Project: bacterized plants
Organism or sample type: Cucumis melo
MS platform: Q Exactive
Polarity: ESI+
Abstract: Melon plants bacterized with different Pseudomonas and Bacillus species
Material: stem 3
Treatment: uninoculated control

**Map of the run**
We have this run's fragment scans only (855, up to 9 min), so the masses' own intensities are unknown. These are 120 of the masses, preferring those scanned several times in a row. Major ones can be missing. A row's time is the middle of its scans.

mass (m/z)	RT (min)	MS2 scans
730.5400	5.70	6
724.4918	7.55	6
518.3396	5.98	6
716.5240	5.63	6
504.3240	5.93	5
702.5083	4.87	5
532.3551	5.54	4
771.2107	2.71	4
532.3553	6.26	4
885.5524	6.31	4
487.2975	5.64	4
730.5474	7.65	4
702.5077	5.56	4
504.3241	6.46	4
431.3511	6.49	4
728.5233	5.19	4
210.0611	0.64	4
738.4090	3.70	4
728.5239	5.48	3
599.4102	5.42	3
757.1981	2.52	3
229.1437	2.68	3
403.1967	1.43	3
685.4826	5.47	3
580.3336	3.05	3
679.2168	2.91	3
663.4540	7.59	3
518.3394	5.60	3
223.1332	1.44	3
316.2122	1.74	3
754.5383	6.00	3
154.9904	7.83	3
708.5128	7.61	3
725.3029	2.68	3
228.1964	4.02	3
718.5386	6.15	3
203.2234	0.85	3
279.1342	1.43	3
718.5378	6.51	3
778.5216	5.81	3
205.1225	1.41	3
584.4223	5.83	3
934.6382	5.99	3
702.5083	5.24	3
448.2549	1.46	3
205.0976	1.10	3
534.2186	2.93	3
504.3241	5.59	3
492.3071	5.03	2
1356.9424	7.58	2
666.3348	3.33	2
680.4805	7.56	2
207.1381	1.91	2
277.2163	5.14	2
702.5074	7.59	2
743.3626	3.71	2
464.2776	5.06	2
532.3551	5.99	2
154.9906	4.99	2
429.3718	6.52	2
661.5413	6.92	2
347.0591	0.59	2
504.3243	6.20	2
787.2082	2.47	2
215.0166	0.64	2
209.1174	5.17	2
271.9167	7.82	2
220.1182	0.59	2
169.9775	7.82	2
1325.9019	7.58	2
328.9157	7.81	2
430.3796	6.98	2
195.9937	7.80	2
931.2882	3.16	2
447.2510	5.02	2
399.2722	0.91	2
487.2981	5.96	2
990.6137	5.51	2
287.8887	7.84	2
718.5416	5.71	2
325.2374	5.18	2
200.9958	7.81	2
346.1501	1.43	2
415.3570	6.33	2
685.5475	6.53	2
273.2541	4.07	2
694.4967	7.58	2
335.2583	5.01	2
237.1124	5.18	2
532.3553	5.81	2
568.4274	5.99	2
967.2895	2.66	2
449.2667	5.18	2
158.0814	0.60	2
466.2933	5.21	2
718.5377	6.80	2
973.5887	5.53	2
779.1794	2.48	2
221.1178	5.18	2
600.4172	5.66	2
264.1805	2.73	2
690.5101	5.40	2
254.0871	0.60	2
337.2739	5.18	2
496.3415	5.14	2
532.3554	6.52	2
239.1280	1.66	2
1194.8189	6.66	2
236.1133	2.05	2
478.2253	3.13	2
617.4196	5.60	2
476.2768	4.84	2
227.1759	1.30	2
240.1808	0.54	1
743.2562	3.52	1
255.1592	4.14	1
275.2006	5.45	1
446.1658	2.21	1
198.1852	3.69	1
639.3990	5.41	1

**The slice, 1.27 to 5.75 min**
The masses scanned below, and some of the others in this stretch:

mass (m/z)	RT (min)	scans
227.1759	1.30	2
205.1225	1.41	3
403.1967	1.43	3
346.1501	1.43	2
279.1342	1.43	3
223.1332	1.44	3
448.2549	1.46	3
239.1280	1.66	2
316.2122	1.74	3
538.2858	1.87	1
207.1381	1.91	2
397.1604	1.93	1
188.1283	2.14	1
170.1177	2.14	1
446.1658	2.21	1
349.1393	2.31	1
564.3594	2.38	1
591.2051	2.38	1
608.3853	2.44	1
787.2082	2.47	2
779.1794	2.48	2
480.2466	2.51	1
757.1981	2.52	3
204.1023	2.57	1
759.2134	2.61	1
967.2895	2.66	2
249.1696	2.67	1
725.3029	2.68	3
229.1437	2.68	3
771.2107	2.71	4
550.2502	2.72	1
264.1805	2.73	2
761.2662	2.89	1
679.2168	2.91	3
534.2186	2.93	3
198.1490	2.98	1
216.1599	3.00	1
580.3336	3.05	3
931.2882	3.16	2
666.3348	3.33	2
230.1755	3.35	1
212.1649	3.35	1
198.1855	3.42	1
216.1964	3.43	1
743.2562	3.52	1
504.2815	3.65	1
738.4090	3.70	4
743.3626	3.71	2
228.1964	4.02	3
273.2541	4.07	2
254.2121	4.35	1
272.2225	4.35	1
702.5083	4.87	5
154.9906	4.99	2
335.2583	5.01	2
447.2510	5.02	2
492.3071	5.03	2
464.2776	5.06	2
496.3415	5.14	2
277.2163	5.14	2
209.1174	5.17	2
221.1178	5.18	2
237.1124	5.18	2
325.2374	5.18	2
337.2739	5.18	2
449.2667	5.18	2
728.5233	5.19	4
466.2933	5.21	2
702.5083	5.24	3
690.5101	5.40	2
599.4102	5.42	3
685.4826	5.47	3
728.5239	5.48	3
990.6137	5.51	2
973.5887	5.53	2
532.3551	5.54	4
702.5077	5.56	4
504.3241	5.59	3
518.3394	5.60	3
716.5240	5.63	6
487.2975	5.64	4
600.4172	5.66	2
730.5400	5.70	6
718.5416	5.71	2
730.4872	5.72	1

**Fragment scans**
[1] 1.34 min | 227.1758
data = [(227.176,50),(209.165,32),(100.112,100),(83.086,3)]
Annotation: Ion formula C12H23N2O2+; adduct and structure open.
Peak assignments:
m/z 100.112 C6H14N+
m/z 209.165 C12H21N2O+ (H2O lost)
m/z 227.176 precursor

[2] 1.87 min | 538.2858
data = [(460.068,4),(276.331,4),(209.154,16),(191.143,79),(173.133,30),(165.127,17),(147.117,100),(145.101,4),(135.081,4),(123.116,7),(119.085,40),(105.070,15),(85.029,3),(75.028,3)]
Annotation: C24H44NO12+; most likely C24H40O12 as [M+NH4]+. No structure assigned.
Peak assignments:
m/z 105.070 C8H9+
m/z 119.085 C9H11+
m/z 123.116 C9H15+
m/z 145.101 C11H13+
m/z 147.117 C11H15+
m/z 165.127 C11H17O+
m/z 173.133 C13H17+
m/z 191.143 C13H19O+
m/z 209.154 C13H21O2+

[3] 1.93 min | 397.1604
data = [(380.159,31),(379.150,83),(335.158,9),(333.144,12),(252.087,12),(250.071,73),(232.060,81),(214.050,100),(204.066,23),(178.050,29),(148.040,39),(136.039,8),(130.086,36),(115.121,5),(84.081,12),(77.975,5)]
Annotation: Best formula C18H24N2O8 as [M+H]+; not identified further.
Peak assignments:
m/z 84.081 C5H10N+
m/z 130.086 C6H12NO2+
m/z 136.039 C7H6NO2+
m/z 148.040 C8H6NO2+
m/z 178.050 C9H8NO3+
m/z 204.066 C11H10NO3+
m/z 214.050 C12H8NO3+
m/z 232.060 C12H10NO4+
m/z 250.071 C12H12NO5+
m/z 252.087 C12H14NO5+
m/z 333.144 C17H21N2O5+ (CH2O2 + H2O lost)
m/z 379.150 C18H23N2O7+ (H2O lost)
m/z 380.159 C18H24N2O7+•

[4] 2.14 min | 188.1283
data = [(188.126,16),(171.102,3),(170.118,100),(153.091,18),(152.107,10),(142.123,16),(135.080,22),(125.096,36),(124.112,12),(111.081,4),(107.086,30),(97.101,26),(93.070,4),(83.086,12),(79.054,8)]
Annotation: C9H18NO3+; most likely C9H17NO3 as [M+H]+. No structure assigned.
Candidates for C9H17NO3 [M+H]+, with the chance of each:
0.33 9-amino-9-oxononanoic acid, NC(=O)CCCCCCCC(=O)O
0.07 8-amino-7-oxononanoic acid, CC(N)C(=O)CCCCCC(=O)O
0.05 8-amino-2-methyl-8-oxooctanoic acid, CC(CCCCCC(N)=O)C(=O)O
0.55 not listed
Peak assignments:
m/z 79.054 C6H7+
m/z 83.086 C6H11+
m/z 97.101 C7H13+ (C2H5NO3 lost)
m/z 107.086 C8H11+
m/z 124.112 C8H14N+ (CH2O2 + H2O lost)
m/z 125.096 C8H13O+ (CH5NO2 lost)
m/z 135.080 C9H11O+ (2 H2O + NH3 lost)
m/z 142.123 C8H16NO+ (CH2O2 lost)
m/z 152.107 C9H14NO+ (2 H2O lost)
m/z 153.091 C9H13O2+ (H2O + NH3 lost)
m/z 170.118 C9H16NO2+ (H2O lost)
m/z 188.126 precursor

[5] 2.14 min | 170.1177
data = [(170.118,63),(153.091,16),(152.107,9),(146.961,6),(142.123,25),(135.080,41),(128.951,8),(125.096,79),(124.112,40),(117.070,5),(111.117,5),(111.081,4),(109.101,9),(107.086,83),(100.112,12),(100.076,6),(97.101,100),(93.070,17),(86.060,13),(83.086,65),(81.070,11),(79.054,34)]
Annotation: Appears at about the same time as scan 4, and together they fit one molecule, C9H17NO3, as [M+H]+ there and [M+H-H2O]+ here. The ion is then C9H16NO2+.
Peak assignments:
m/z 79.054 C6H7+ (C3H9NO2 lost)
m/z 81.070 C6H9+ (C3H7NO2 lost)
m/z 83.086 C6H11+ (C3H5NO2 lost)
m/z 86.060 C4H8NO+ (C5H8O lost)
m/z 93.070 C7H9+ (C2H7NO2 lost)
m/z 97.101 C7H13+ (C2H3NO2 lost)
m/z 100.076 C5H10NO+ (C4H6O lost)
m/z 100.112 C6H14N+ (C3H2O2 lost)
m/z 107.086 C8H11+ (CH5NO2 lost)
m/z 109.101 C8H13+ (CH3NO2 lost)
m/z 111.081 C7H11O+ (C2H5NO lost)
m/z 111.117 C8H15+ (CHNO2 lost)
m/z 117.070 C9H9+ (2 H2O + NH3 lost)
m/z 124.112 C8H14N+ (CH2O2 lost)
m/z 125.096 C8H13O+ (CH3NO lost)
m/z 135.080 C9H11O+ (H2O + NH3 lost)
m/z 142.123 C8H16NO+ (CO lost)
m/z 152.107 C9H14NO+ (H2O lost)
m/z 153.091 C9H13O2+ (NH3 lost)
m/z 170.118 precursor

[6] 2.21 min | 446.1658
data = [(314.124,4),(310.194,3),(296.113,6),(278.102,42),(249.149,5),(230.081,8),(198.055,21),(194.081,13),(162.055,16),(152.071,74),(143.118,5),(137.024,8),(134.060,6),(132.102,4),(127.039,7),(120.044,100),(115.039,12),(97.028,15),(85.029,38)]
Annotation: Ion formula C19H28NO11+; adduct and structure open. Class: Benzene and substituted derivatives.
Peak assignments:
m/z 85.029 C4H5O2+
m/z 97.028 C5H5O2+
m/z 115.039 C5H7O3+
m/z 120.044 C7H6NO+
m/z 127.039 C6H7O3+
m/z 132.102 C6H14NO2+
m/z 134.060 C8H8NO+
m/z 137.024 C7H5O3+
m/z 152.071 C8H10NO2+
m/z 162.055 C9H8NO2+
m/z 194.081 C10H12NO3+
m/z 198.055 C12H8NO2+
m/z 230.081 C13H12NO3+
m/z 249.149 C15H21O3+
m/z 278.102 C14H16NO5+
m/z 296.113 C14H18NO6+

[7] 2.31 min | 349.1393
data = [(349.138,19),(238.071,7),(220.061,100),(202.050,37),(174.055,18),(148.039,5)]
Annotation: C17H21N2O6+; most likely C17H20N2O6 as [M+H]+. No structure assigned.
Peak assignments:
m/z 148.039 C8H6NO2+
m/z 174.055 C10H8NO2+
m/z 202.050 C11H8NO3+
m/z 220.061 C11H10NO4+
m/z 238.071 C11H12NO5+
m/z 349.138 precursor

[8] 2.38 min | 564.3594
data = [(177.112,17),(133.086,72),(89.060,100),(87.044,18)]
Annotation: Formula C24H50O13, ion [M+NH4]+. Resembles dodecaethylene glycol (OCCOCCOCCOCCOCCOCCOCCOCCOCCOCCOCCOCCO) but not peak for peak; possibly an isomer.
Peak assignments:
m/z 87.044 C4H7O2+
m/z 89.060 C4H9O2+
m/z 133.086 C6H13O3+
m/z 177.112 C8H17O4+

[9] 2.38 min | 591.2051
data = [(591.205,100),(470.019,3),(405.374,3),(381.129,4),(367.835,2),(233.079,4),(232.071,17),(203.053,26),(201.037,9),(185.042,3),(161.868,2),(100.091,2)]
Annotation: C27H36NaO13+; most likely C27H36O13 as [M+Na]+. No structure assigned.
Candidates for C27H36O13 [M+Na]+, with the chance of each:
0.46 Guaiacylglycerol beta-sinapyl ether 7-O-glucoside, COc1cc(C(OC2OC(CO)C(O)C(O)C2O)C(CO)Oc2c(OC)cc(C=CCO)cc2OC)ccc1O
0.13 COc1cc(C=CCO)ccc1OC(CO)C(OC1OC(CO)C(O)C(O)C1O)c1cc(OC)c(O)c(OC)c1
0.06 Citrusin B, COc1cc(C(O)C(CO)Oc2c(OC)cc(C=CCO)cc2OC)ccc1OC1OC(CO)C(O)C(O)C1O
0.35 not listed
Peak assignments:
m/z 185.042 C6H10NaO5+
m/z 201.037 C6H10NaO6+
m/z 203.053 C6H12NaO6+
m/z 232.071 C11H13NaO4+•
m/z 233.079 C11H14NaO4+
m/z 591.205 precursor

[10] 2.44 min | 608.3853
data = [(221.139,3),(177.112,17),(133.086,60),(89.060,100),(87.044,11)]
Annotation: C26H54O14, seen as [M+NH4]+; assigned to HO-PEG13-OH, OCCOCCOCCOCCOCCOCCOCCOCCOCCOCCOCCOCCOCCO. Class: Organooxygen compounds.
Candidates for C26H54O14 [M+NH4]+, with the chance of each:
0.97 HO-PEG13-OH, OCCOCCOCCOCCOCCOCCOCCOCCOCCOCCOCCOCCOCCO
0.03 not listed
Peak assignments:
m/z 87.044 C4H7O2+
m/z 89.060 C4H9O2+ (*CCOCCO)
m/z 133.086 C6H13O3+ (*CCOCCOCCO)
m/z 177.112 C8H17O4+ (*CCOCCOCCOCCO)

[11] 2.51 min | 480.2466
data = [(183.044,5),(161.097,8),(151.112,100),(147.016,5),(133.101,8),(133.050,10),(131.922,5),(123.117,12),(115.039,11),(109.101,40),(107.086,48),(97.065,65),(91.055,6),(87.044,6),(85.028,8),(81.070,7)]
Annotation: C21H38NO11+; most likely C21H34O11 as [M+NH4]+. No structure assigned.
Peak assignments:
m/z 81.070 C6H9+
m/z 85.028 C4H5O2+
m/z 87.044 C4H7O2+
m/z 91.055 C7H7+
m/z 97.065 C6H9O+
m/z 107.086 C8H11+
m/z 109.101 C8H13+
m/z 115.039 C5H7O3+
m/z 123.117 C9H15+
m/z 133.050 C5H9O4+
m/z 133.101 C10H13+
m/z 151.112 C10H15O+
m/z 183.044 C12H7O2+

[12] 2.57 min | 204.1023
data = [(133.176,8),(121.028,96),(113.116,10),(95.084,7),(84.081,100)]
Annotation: Ion formula C12H14NO2+; adduct and structure open.
Candidates for C12H13NO2 [M+H]+, with the chance of each:
0.10 4-hydroxy-N-pent-4-ynylbenzamide, C#CCCCNC(=O)c1ccc(O)cc1
0.10 2-hydroxy-N-pent-4-ynylbenzamide, C#CCCCNC(=O)c1ccccc1O
0.80 not listed
Peak assignments:
m/z 84.081 C5H10N+
m/z 121.028 C7H5O2+ (C5H9N lost)

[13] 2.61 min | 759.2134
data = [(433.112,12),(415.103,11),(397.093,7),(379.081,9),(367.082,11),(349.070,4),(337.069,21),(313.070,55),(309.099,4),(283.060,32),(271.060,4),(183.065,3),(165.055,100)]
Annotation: C36H39O18+; most likely C36H38O18 as [M+H]+. No structure assigned. Class: Tannins.
Peak assignments:
m/z 165.055 C9H9O3+
m/z 271.060 C15H11O5+
m/z 283.060 C16H11O5+
m/z 313.070 C17H13O6+
m/z 367.082 C20H15O7+
m/z 379.081 C21H15O7+
m/z 397.093 C21H17O8+
m/z 415.103 C21H19O9+
m/z 433.112 C21H21O10+

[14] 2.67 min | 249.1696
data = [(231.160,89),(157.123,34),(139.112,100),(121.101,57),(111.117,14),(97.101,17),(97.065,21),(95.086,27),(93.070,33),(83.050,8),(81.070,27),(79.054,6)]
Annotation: C12H25O5+; most likely C12H24O5 as [M+H]+. No structure assigned.
Peak assignments:
m/z 79.054 C6H7+
m/z 81.070 C6H9+
m/z 83.050 C5H7O+
m/z 93.070 C7H9+
m/z 95.086 C7H11+
m/z 97.065 C6H9O+
m/z 97.101 C7H13+
m/z 111.117 C8H15+
m/z 121.101 C9H13+
m/z 139.112 C9H15O+
m/z 157.123 C9H17O2+ (C3H8O3 lost)
m/z 231.160 C12H23O4+ (H2O lost)

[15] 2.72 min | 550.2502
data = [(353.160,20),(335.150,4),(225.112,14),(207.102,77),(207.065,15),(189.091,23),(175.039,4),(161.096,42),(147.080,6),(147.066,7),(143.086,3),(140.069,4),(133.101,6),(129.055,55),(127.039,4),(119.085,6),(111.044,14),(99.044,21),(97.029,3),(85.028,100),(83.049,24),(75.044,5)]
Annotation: C24H40NO13+; most likely C24H36O13 as [M+NH4]+. No structure assigned.
Peak assignments:
m/z 75.044 C3H7O2+
m/z 83.049 C5H7O+
m/z 85.028 C4H5O2+
m/z 99.044 C5H7O2+
m/z 111.044 C6H7O2+
m/z 119.085 C9H11+
m/z 127.039 C6H7O3+
m/z 129.055 C6H9O3+
m/z 133.101 C10H13+
m/z 147.066 C6H11O4+
m/z 147.080 C10H11O+
m/z 161.096 C11H13O+
m/z 189.091 C12H13O2+
m/z 207.065 C11H11O4+
m/z 207.102 C12H15O3+
m/z 225.112 C12H17O4+
m/z 353.160 C18H25O7+

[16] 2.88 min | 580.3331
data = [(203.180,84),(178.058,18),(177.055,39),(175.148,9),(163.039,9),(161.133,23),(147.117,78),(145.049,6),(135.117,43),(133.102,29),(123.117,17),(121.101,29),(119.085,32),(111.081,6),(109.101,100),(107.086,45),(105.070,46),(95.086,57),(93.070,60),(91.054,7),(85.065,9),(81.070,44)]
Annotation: C27H50NO12+; most likely C27H46O12 as [M+NH4]+. No structure assigned. Class: Prenol lipids.
Peak assignments:
m/z 81.070 C6H9+
m/z 85.065 C5H9O+
m/z 91.054 C7H7+
m/z 93.070 C7H9+
m/z 95.086 C7H11+
m/z 105.070 C8H9+
m/z 107.086 C8H11+
m/z 109.101 C8H13+
m/z 111.081 C7H11O+
m/z 119.085 C9H11+
m/z 121.101 C9H13+
m/z 123.117 C9H15+
m/z 133.102 C10H13+
m/z 135.117 C10H15+
m/z 145.049 C6H9O4+
m/z 147.117 C11H15+
m/z 161.133 C12H17+
m/z 163.039 C9H7O3+
m/z 175.148 C13H19+
m/z 177.055 C10H9O3+
m/z 203.180 C15H23+

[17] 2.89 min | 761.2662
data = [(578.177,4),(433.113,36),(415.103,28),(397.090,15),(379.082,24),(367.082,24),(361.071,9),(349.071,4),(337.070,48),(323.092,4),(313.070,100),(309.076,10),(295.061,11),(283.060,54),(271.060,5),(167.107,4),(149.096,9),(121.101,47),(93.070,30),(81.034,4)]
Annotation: C37H45O17+; most likely C37H44O17 as [M+H]+. No structure assigned.
Peak assignments:
m/z 93.070 C7H9+
m/z 121.101 C9H13+
m/z 149.096 C10H13O+
m/z 167.107 C10H15O2+
m/z 271.060 C15H11O5+
m/z 283.060 C16H11O5+
m/z 295.061 C17H11O5+
m/z 309.076 C18H13O5+
m/z 313.070 C17H13O6+
m/z 337.070 C19H13O6+
m/z 349.071 C20H13O6+
m/z 361.071 C21H13O6+
m/z 367.082 C20H15O7+
m/z 379.082 C21H15O7+
m/z 415.103 C21H19O9+
m/z 433.113 C21H21O10+

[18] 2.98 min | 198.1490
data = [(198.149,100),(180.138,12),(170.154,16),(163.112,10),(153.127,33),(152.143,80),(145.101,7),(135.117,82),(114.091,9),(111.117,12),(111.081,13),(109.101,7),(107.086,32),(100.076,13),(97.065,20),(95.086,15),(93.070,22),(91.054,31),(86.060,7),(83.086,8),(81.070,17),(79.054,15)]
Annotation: Ion formula C11H20NO2+; adduct and structure open.
Peak assignments:
m/z 79.054 C6H7+
m/z 81.070 C6H9+
m/z 83.086 C6H11+
m/z 86.060 C4H8NO+
m/z 91.054 C7H7+
m/z 93.070 C7H9+
m/z 95.086 C7H11+
m/z 97.065 C6H9O+
m/z 100.076 C5H10NO+ (C6H10O lost)
m/z 107.086 C8H11+ (C3H9NO2 lost)
m/z 109.101 C8H13+ (C3H7NO2 lost)
m/z 111.081 C7H11O+ (C4H9NO lost)
m/z 111.117 C8H15+ (C3H5NO2 lost)
m/z 114.091 C6H12NO+ (C5H8O lost)
m/z 135.117 C10H15+ (CH5NO2 lost)
m/z 145.101 C11H13+ (2 H2O + NH3 lost)
m/z 152.143 C10H18N+ (CH2O2 lost)
m/z 153.127 C10H17O+ (CH3NO lost)
m/z 163.112 C11H15O+ (H2O + NH3 lost)
m/z 170.154 C10H20NO+ (CO lost)
m/z 180.138 C11H18NO+ (H2O lost)
m/z 198.149 precursor

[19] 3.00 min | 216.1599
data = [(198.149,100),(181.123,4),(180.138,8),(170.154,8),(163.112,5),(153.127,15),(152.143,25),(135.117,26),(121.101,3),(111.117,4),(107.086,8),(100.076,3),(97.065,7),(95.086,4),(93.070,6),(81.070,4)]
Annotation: C11H22NO3+; most likely C11H21NO3 as [M+H]+. No structure assigned.
Candidates for C11H21NO3 [M+H]+, with the chance of each:
0.19 11-amino-11-oxoundecanoic acid, NC(=O)CCCCCCCCCC(=O)O (in silico)
0.03 11-amino-2-oxoundecanoic acid, NCCCCCCCCCC(=O)C(=O)O
0.78 not listed
Peak assignments:
m/z 93.070 C7H9+
m/z 97.065 C6H9O+
m/z 107.086 C8H11+
m/z 135.117 C10H15+
m/z 152.143 C10H18N+ (CH2O2 + H2O lost)
m/z 153.127 C10H17O+ (CH5NO2 lost)
m/z 163.112 C11H15O+ (2 H2O + NH3 lost)
m/z 170.154 C10H20NO+ (CH2O2 lost)
m/z 180.138 C11H18NO+ (2 H2O lost)
m/z 198.149 C11H20NO2+ (H2O lost)

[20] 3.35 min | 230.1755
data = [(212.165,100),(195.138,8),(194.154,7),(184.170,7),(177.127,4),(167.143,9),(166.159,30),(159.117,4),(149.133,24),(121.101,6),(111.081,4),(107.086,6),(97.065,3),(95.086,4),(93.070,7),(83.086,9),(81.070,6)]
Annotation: C12H24NO3+; most likely C12H23NO3 as [M+H]+. No structure assigned.
Candidates for C12H23NO3 [M+H]+, with the chance of each:
0.21 12-amino-12-oxododecanoic acid, NC(=O)CCCCCCCCCCC(=O)O (in silico)
0.79 not listed
Peak assignments:
m/z 81.070 C6H9+
m/z 83.086 C6H11+
m/z 93.070 C7H9+
m/z 107.086 C8H11+
m/z 111.081 C7H11O+
m/z 121.101 C9H13+
m/z 149.133 C11H17+
m/z 166.159 C11H20N+ (CH2O2 + H2O lost)
m/z 167.143 C11H19O+ (CH5NO2 lost)
m/z 177.127 C12H17O+ (2 H2O + NH3 lost)
m/z 184.170 C11H22NO+ (CH2O2 lost)
m/z 194.154 C12H20NO+ (2 H2O lost)
m/z 195.138 C12H19O2+ (H2O + NH3 lost)
m/z 212.165 C12H22NO2+ (H2O lost)

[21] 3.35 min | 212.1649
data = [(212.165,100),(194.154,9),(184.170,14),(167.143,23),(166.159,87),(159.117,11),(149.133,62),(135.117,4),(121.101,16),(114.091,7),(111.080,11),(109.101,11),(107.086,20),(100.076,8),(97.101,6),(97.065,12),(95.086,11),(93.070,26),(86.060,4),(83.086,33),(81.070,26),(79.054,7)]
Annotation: Comes out with scan 20, and the two masses fit one molecule, C12H23NO3, as [M+H]+ there and [M+H-H2O]+ here. So this ion is probably C12H22NO2+.
Peak assignments:
m/z 79.054 C6H7+
m/z 81.070 C6H9+
m/z 83.086 C6H11+
m/z 86.060 C4H8NO+
m/z 93.070 C7H9+
m/z 95.086 C7H11+
m/z 97.065 C6H9O+
m/z 97.101 C7H13+
m/z 100.076 C5H10NO+
m/z 107.086 C8H11+
m/z 109.101 C8H13+
m/z 111.080 C7H11O+
m/z 114.091 C6H12NO+ (C6H10O lost)
m/z 121.101 C9H13+ (C3H9NO2 lost)
m/z 135.117 C10H15+ (C2H7NO2 lost)
m/z 149.133 C11H17+ (CH5NO2 lost)
m/z 159.117 C12H15+ (2 H2O + NH3 lost)
m/z 166.159 C11H20N+ (CH2O2 lost)
m/z 167.143 C11H19O+ (CH3NO lost)
m/z 184.170 C11H22NO+ (CO lost)
m/z 194.154 C12H20NO+ (H2O lost)
m/z 212.165 precursor

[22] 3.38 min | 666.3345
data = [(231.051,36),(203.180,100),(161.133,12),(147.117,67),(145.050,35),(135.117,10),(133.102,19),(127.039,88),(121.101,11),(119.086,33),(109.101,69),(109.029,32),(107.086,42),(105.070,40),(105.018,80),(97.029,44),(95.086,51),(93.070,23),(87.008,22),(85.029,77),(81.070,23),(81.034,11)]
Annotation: C30H52NO15+; most likely C30H48O15 as [M+NH4]+. No structure assigned.
Peak assignments:
m/z 81.034 C5H5O+
m/z 81.070 C6H9+
m/z 85.029 C4H5O2+
m/z 87.008 C3H3O3+
m/z 93.070 C7H9+
m/z 95.086 C7H11+
m/z 97.029 C5H5O2+
m/z 105.018 C3H5O4+
m/z 105.070 C8H9+
m/z 107.086 C8H11+
m/z 109.029 C6H5O2+
m/z 109.101 C8H13+
m/z 119.086 C9H11+
m/z 121.101 C9H13+
m/z 127.039 C6H7O3+
m/z 133.102 C10H13+
m/z 135.117 C10H15+
m/z 145.050 C6H9O4+
m/z 147.117 C11H15+
m/z 161.133 C12H17+
m/z 203.180 C15H23+
m/z 231.051 C9H11O7+

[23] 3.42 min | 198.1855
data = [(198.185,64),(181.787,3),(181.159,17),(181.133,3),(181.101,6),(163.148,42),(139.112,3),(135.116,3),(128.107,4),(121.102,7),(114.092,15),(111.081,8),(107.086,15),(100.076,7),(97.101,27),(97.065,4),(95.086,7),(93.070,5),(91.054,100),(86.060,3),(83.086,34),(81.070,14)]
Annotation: Ion formula C12H24NO+; adduct and structure open.
Peak assignments:
m/z 81.070 C6H9+
m/z 83.086 C6H11+
m/z 91.054 C7H7+
m/z 93.070 C7H9+
m/z 95.086 C7H11+
m/z 97.065 C6H9O+
m/z 97.101 C7H13+
m/z 100.076 C5H10NO+ (C7H14 lost)
m/z 107.086 C8H11+
m/z 111.081 C7H11O+ (C5H13N lost)
m/z 114.092 C6H12NO+ (C6H12 lost)
m/z 121.102 C9H13+
m/z 128.107 C7H14NO+ (C5H10 lost)
m/z 163.148 C12H19+ (H2O + NH3 lost)
m/z 181.159 C12H21O+ (NH3 lost)
m/z 198.185 precursor

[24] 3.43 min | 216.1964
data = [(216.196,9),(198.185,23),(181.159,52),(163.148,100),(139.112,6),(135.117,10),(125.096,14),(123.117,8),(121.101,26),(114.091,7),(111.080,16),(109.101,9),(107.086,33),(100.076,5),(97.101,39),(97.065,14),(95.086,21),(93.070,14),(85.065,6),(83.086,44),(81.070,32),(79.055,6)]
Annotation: Ion formula C12H26NO2+; adduct and structure open.
Peak assignments:
m/z 79.055 C6H7+
m/z 81.070 C6H9+
m/z 83.086 C6H11+
m/z 85.065 C5H9O+
m/z 93.070 C7H9+
m/z 95.086 C7H11+
m/z 97.065 C6H9O+
m/z 97.101 C7H13+
m/z 100.076 C5H10NO+
m/z 107.086 C8H11+
m/z 109.101 C8H13+
m/z 111.080 C7H11O+
m/z 114.091 C6H12NO+
m/z 121.101 C9H13+
m/z 123.117 C9H15+
m/z 135.117 C10H15+
m/z 139.112 C9H15O+
m/z 163.148 C12H19+ (2 H2O + NH3 lost)
m/z 181.159 C12H21O+ (H2O + NH3 lost)
m/z 198.185 C12H24NO+ (H2O lost)
m/z 216.196 precursor

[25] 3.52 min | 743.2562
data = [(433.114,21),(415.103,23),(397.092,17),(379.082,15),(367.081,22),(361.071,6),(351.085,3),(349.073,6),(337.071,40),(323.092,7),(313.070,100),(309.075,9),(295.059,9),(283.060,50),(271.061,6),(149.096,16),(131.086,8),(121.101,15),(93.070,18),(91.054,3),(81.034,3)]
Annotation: C37H43O16+; most likely C37H42O16 as [M+H]+. No structure assigned.
Peak assignments:
m/z 93.070 C7H9+
m/z 121.101 C9H13+
m/z 131.086 C10H11+
m/z 149.096 C10H13O+
m/z 271.061 C15H11O5+
m/z 283.060 C16H11O5+
m/z 295.059 C17H11O5+
m/z 309.075 C18H13O5+
m/z 313.070 C17H13O6+
m/z 323.092 C19H15O5+
m/z 337.071 C19H13O6+
m/z 361.071 C21H13O6+
m/z 367.081 C20H15O7+
m/z 379.082 C21H15O7+
m/z 397.092 C21H17O8+
m/z 415.103 C21H19O9+
m/z 433.114 C21H21O10+

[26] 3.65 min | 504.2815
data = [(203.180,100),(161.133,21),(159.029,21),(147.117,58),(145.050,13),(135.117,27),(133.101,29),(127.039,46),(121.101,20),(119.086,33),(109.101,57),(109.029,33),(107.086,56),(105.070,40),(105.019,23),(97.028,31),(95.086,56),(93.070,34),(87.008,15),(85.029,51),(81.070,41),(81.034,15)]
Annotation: C24H42NO10+; most likely C24H38O10 as [M+NH4]+. No structure assigned.
Peak assignments:
m/z 81.034 C5H5O+
m/z 81.070 C6H9+
m/z 85.029 C4H5O2+
m/z 87.008 C3H3O3+
m/z 93.070 C7H9+
m/z 95.086 C7H11+
m/z 97.028 C5H5O2+
m/z 105.019 C3H5O4+
m/z 105.070 C8H9+
m/z 107.086 C8H11+
m/z 109.029 C6H5O2+
m/z 109.101 C8H13+
m/z 119.086 C9H11+
m/z 121.101 C9H13+
m/z 127.039 C6H7O3+
m/z 133.101 C10H13+
m/z 135.117 C10H15+
m/z 145.050 C6H9O4+
m/z 147.117 C11H15+
m/z 159.029 C6H7O5+
m/z 161.133 C12H17+
m/z 203.180 C15H23+

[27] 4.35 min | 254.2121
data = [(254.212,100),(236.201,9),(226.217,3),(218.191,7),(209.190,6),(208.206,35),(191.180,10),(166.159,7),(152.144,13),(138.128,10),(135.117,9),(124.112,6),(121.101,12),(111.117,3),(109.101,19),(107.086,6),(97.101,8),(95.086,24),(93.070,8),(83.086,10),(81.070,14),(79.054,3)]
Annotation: Ion formula C15H28NO2+; adduct and structure open.
Peak assignments:
m/z 79.054 C6H7+
m/z 81.070 C6H9+
m/z 83.086 C6H11+
m/z 93.070 C7H9+
m/z 95.086 C7H11+
m/z 97.101 C7H13+
m/z 107.086 C8H11+
m/z 109.101 C8H13+
m/z 111.117 C8H15+
m/z 121.101 C9H13+
m/z 124.112 C8H14N+
m/z 135.117 C10H15+
m/z 138.128 C9H16N+
m/z 152.144 C10H18N+
m/z 166.159 C11H20N+ (C4H8O2 lost)
m/z 191.180 C14H23+ (CH5NO2 lost)
m/z 208.206 C14H26N+ (CH2O2 lost)
m/z 209.190 C14H25O+ (CH3NO lost)
m/z 218.191 C15H24N+ (2 H2O lost)
m/z 226.217 C14H28NO+ (CO lost)
m/z 236.201 C15H26NO+ (H2O lost)
m/z 254.212 precursor

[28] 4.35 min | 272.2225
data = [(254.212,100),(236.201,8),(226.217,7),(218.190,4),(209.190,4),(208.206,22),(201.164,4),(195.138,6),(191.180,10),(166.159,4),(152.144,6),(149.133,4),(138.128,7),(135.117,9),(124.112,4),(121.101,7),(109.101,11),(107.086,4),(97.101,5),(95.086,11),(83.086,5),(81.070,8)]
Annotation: C15H30NO3+; most likely C15H29NO3 as [M+H]+. No structure assigned.
Candidates for C15H29NO3 [M+H]+, with the chance of each:
0.16 15-amino-15-oxopentadecanoic acid, NC(=O)CCCCCCCCCCCCCC(=O)O (in silico)
0.84 not listed
Peak assignments:
m/z 81.070 C6H9+
m/z 83.086 C6H11+
m/z 95.086 C7H11+
m/z 97.101 C7H13+
m/z 107.086 C8H11+
m/z 109.101 C8H13+
m/z 121.101 C9H13+
m/z 124.112 C8H14N+
m/z 135.117 C10H15+
m/z 138.128 C9H16N+
m/z 149.133 C11H17+
m/z 152.144 C10H18N+
m/z 191.180 C14H23+
m/z 195.138 C12H19O2+
m/z 208.206 C14H26N+ (CH2O2 + H2O lost)
m/z 209.190 C14H25O+ (CH5NO2 lost)
m/z 226.217 C14H28NO+ (CH2O2 lost)
m/z 236.201 C15H26NO+ (2 H2O lost)
m/z 254.212 C15H28NO2+ (H2O lost)

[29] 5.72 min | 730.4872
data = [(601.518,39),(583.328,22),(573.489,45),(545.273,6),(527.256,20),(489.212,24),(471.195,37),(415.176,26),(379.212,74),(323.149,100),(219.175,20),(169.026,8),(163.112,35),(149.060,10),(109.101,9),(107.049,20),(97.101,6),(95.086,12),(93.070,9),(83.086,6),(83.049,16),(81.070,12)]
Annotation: C42H68NO9+; most likely C42H64O9 as [M+NH4]+. No structure assigned. This scan alone may not settle the call.
Candidates for C42H64O9 [M+NH4]+, with the chance of each:
0.09 CCC(=O)OCC(CO)(COC(=O)CCc1cc(C(C)(C)C)c(O)c(C(C)(C)C)c1)COC(=O)CCc1cc(C(C)(C)C)c(O)c(C(C)(C)C)c1 (in silico)
0.07 CC(C)(C)c1cc(CCC(=O)OCC(CO)(COCC2CO2)COC(=O)CCc2cc(C(C)(C)C)c(O)c(C(C)(C)C)c2)cc(C(C)(C)C)c1O (in silico)
0.84 not listed
Peak assignments:
m/z 81.070 C6H9+
m/z 83.049 C5H7O+
m/z 83.086 C6H11+
m/z 93.070 C7H9+
m/z 95.086 C7H11+
m/z 97.101 C7H13+
m/z 107.049 C7H7O+
m/z 109.101 C8H13+
m/z 149.060 C9H9O2+
m/z 163.112 C11H15O+
m/z 219.175 C15H23O+
m/z 323.149 C17H23O6+
m/z 379.212 C21H31O6+
m/z 415.176 C23H27O7+
m/z 489.212 C26H33O9+
m/z 545.273 C30H41O9+
m/z 573.489 C37H65O4+

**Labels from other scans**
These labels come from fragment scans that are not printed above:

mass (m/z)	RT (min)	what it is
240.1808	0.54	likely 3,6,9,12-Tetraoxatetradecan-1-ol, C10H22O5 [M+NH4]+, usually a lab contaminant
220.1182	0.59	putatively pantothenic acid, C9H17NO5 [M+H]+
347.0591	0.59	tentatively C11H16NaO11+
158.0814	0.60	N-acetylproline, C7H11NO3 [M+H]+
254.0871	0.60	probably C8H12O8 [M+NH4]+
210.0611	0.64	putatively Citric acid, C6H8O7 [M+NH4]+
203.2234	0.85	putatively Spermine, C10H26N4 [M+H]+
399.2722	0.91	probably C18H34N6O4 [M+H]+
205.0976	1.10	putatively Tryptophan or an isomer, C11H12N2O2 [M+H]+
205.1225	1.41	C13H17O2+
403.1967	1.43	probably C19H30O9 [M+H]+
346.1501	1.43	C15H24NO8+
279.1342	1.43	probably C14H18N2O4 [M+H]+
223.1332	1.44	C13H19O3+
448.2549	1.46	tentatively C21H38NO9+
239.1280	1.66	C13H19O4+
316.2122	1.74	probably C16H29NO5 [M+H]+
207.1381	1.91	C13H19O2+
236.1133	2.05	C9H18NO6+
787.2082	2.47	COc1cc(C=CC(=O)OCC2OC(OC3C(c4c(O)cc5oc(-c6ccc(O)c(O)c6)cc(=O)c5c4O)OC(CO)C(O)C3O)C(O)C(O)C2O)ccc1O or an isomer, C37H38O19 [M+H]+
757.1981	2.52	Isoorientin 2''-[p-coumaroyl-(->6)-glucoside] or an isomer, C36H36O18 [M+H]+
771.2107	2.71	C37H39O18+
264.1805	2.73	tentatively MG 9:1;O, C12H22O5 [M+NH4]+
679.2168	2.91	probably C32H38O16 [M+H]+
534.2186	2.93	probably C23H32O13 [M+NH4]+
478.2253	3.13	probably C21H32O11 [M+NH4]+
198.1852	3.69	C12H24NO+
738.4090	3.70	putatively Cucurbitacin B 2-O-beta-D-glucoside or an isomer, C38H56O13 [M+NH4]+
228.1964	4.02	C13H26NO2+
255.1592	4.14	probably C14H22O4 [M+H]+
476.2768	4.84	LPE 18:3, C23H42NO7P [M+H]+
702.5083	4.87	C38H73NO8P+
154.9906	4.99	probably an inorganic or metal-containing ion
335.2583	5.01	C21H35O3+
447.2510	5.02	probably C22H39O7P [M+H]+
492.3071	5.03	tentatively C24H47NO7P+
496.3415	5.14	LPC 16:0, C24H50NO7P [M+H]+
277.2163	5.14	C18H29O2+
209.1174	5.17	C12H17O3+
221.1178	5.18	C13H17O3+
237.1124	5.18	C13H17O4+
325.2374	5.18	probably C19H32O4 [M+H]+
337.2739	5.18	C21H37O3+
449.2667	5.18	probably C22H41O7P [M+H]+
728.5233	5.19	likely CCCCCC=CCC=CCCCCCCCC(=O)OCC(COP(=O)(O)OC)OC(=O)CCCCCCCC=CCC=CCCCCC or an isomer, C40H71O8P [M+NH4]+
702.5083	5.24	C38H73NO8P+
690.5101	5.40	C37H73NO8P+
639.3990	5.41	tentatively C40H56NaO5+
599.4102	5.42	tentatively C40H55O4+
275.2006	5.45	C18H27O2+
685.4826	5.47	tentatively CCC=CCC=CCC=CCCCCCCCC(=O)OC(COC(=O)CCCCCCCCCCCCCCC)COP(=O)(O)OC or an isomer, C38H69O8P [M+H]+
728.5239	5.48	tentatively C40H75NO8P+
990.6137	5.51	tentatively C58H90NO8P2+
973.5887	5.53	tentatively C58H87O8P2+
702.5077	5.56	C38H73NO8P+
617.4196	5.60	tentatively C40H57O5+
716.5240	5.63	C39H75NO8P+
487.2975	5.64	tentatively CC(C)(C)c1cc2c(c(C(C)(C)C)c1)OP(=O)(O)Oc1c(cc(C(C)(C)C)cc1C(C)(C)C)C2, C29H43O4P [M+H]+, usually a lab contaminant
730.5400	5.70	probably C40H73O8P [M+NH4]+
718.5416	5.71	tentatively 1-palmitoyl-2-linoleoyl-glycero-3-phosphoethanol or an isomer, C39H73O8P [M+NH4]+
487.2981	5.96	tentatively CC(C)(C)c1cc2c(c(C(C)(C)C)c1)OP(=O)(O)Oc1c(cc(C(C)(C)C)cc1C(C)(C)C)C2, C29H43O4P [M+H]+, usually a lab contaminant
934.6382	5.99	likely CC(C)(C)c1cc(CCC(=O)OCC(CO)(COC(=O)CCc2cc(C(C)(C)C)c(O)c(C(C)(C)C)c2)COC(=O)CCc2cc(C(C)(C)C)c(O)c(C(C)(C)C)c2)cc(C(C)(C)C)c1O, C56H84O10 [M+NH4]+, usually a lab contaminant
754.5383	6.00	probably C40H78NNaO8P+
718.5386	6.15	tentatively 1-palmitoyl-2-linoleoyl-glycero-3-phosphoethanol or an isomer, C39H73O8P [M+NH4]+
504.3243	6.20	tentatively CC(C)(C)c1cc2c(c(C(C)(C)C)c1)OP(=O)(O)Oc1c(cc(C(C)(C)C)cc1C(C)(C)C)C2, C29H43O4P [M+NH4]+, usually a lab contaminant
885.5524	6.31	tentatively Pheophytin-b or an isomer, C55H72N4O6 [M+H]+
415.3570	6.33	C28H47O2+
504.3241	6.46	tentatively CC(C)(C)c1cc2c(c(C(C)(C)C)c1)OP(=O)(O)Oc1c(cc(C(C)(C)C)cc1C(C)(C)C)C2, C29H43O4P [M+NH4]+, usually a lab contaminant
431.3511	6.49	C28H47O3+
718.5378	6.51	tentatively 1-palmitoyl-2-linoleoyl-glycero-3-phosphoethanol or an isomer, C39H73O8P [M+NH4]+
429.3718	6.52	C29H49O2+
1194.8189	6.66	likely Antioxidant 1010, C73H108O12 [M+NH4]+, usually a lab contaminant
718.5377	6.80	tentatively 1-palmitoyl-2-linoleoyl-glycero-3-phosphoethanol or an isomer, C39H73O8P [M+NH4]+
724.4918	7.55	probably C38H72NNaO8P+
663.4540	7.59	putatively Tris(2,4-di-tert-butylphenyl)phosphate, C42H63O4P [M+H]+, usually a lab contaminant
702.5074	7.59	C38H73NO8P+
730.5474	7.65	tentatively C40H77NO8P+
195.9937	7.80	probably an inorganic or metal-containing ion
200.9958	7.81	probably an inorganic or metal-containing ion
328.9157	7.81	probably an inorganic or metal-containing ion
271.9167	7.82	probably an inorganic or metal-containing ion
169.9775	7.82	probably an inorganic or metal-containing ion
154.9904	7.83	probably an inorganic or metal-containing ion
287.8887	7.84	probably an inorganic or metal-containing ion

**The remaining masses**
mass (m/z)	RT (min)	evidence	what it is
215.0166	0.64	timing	probably [M+Na]+ of the molecule that gives 210.0611 (putatively Citric acid)
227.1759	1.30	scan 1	C12H23N2O2+
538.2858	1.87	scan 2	probably C24H40O12 [M+NH4]+
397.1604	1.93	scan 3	probably C18H24N2O8 [M+H]+
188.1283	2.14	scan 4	probably C9H17NO3 [M+H]+
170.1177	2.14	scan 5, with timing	probably [M+H-H2O]+ of the molecule that gives 188.1283 (C9H17NO3)
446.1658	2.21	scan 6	C19H28NO11+
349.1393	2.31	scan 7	probably C17H20N2O6 [M+H]+
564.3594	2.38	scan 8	tentatively dodecaethylene glycol or an isomer, C24H50O13 [M+NH4]+, usually a lab contaminant
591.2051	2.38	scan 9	probably C27H36O13 [M+Na]+
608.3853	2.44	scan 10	HO-PEG13-OH, C26H54O14 [M+NH4]+, usually a lab contaminant
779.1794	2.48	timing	probably [M+Na]+ of the molecule that gives 757.1981 (C36H36O18)
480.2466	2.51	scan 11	probably C21H34O11 [M+NH4]+
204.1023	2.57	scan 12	C12H14NO2+
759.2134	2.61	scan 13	probably C36H38O18 [M+H]+
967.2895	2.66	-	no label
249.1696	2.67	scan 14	probably C12H24O5 [M+H]+
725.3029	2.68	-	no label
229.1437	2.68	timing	probably [M+H-H2O]+ of the molecule that gives 264.1805 (tentatively MG 9:1;O)
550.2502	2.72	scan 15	probably C24H36O13 [M+NH4]+
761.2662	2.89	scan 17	probably C37H44O17 [M+H]+
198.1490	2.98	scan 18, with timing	probably [M+H-H2O]+ of the molecule that gives 216.1599 (C11H21NO3)
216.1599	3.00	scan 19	probably C11H21NO3 [M+H]+
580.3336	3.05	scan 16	probably C27H46O12 [M+NH4]+
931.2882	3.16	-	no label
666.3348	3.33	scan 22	probably C30H48O15 [M+NH4]+
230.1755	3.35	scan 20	probably C12H23NO3 [M+H]+
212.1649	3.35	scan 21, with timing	probably [M+H-H2O]+ of the molecule that gives 230.1755 (C12H23NO3)
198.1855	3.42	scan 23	C12H24NO+
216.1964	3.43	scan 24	C12H26NO2+
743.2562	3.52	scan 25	probably C37H42O16 [M+H]+
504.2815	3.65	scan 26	probably C24H38O10 [M+NH4]+
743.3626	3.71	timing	probably [M+Na]+ of the molecule that gives 738.4090 (putatively Cucurbitacin B 2-O-beta-D-glucoside or an isomer)
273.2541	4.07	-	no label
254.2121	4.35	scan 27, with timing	probably [M+H-H2O]+ of the molecule that gives 272.2225 (C15H29NO3)
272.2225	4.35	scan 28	probably C15H29NO3 [M+H]+
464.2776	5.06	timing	probably [M+NH4]+ of the molecule that gives 447.2510 (C22H39O7P)
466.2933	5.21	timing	probably [M+NH4]+ of the molecule that gives 449.2667 (C22H41O7P)
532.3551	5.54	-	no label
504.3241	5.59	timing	probably [M+NH4]+ of the molecule that gives 487.2975 (C29H43O4P), usually a lab contaminant
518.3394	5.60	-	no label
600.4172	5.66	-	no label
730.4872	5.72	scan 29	probably C42H64O9 [M+NH4]+
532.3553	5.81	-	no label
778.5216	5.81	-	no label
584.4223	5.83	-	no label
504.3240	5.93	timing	probably [M+NH4]+ of the molecule that gives 487.2981 (C29H43O4P), usually a lab contaminant
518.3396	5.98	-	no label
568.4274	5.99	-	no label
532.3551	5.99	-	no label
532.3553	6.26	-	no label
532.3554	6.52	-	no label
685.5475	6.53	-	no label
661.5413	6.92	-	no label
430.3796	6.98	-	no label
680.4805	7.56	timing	probably [M+NH4]+ of the molecule that gives 663.4540 (putatively Tris(2,4-di-tert-butylphenyl)phosphate), usually a lab contaminant
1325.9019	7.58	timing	probably [2M+H]+ of the molecule that gives 663.4540 (putatively Tris(2,4-di-tert-butylphenyl)phosphate), usually a lab contaminant
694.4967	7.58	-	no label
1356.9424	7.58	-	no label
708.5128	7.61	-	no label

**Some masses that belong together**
- At 0.64 min, 2 masses probably come from one molecule, putatively Citric acid (C6H8O7): 210.0611 [M+NH4]+ and 215.0166 [M+Na]+.
- At 2.14 min, 2 masses probably come from one molecule, C9H17NO3: 188.1283 [M+H]+ and 170.1177 [M+H-H2O]+.
- At 2.52 min, 2 masses probably come from one molecule, Isoorientin 2''-[p-coumaroyl-(->6)-glucoside] or an isomer (C36H36O18): 757.1981 [M+H]+ and 779.1794 [M+Na]+.
- At 2.73 min, 2 masses probably come from one molecule, tentatively MG 9:1;O (C12H22O5): 264.1805 [M+NH4]+ and 229.1437 [M+H-H2O]+.
- At 3.00 min, 2 masses probably come from one molecule, C11H21NO3: 216.1599 [M+H]+ and 198.1490 [M+H-H2O]+.
- At 3.35 min, 2 masses probably come from one molecule, C12H23NO3: 230.1755 [M+H]+ and 212.1649 [M+H-H2O]+.
- At 3.70 min, 2 masses probably come from one molecule, putatively Cucurbitacin B 2-O-beta-D-glucoside or an isomer (C38H56O13): 738.4090 [M+NH4]+ and 743.3626 [M+Na]+.
- At 4.35 min, 2 masses probably come from one molecule, C15H29NO3: 272.2225 [M+H]+ and 254.2121 [M+H-H2O]+.
- At 5.02 min, 2 masses probably come from one molecule, C22H39O7P: 447.2510 [M+H]+ and 464.2776 [M+NH4]+.
- At 5.18 min, 2 masses probably come from one molecule, C22H41O7P: 449.2667 [M+H]+ and 466.2933 [M+NH4]+.
- At 5.64 min, 2 masses probably come from one molecule, tentatively CC(C)(C)c1cc2c(c(C(C)(C)C)c1)OP(=O)(O)Oc1c(cc(C(C)(C)C)cc1C(C)(C)C)C2 (C29H43O4P), usually a lab contaminant: 487.2975 [M+H]+ and 504.3241 [M+NH4]+.
- At 5.96 min, 2 masses probably come from one molecule, tentatively CC(C)(C)c1cc2c(c(C(C)(C)C)c1)OP(=O)(O)Oc1c(cc(C(C)(C)C)cc1C(C)(C)C)C2 (C29H43O4P), usually a lab contaminant: 487.2981 [M+H]+ and 504.3240 [M+NH4]+.
- At 7.59 min, 3 masses probably come from one molecule, putatively Tris(2,4-di-tert-butylphenyl)phosphate (C42H63O4P), usually a lab contaminant: 663.4540 [M+H]+, 680.4805 [M+NH4]+ and 1325.9019 [2M+H]+.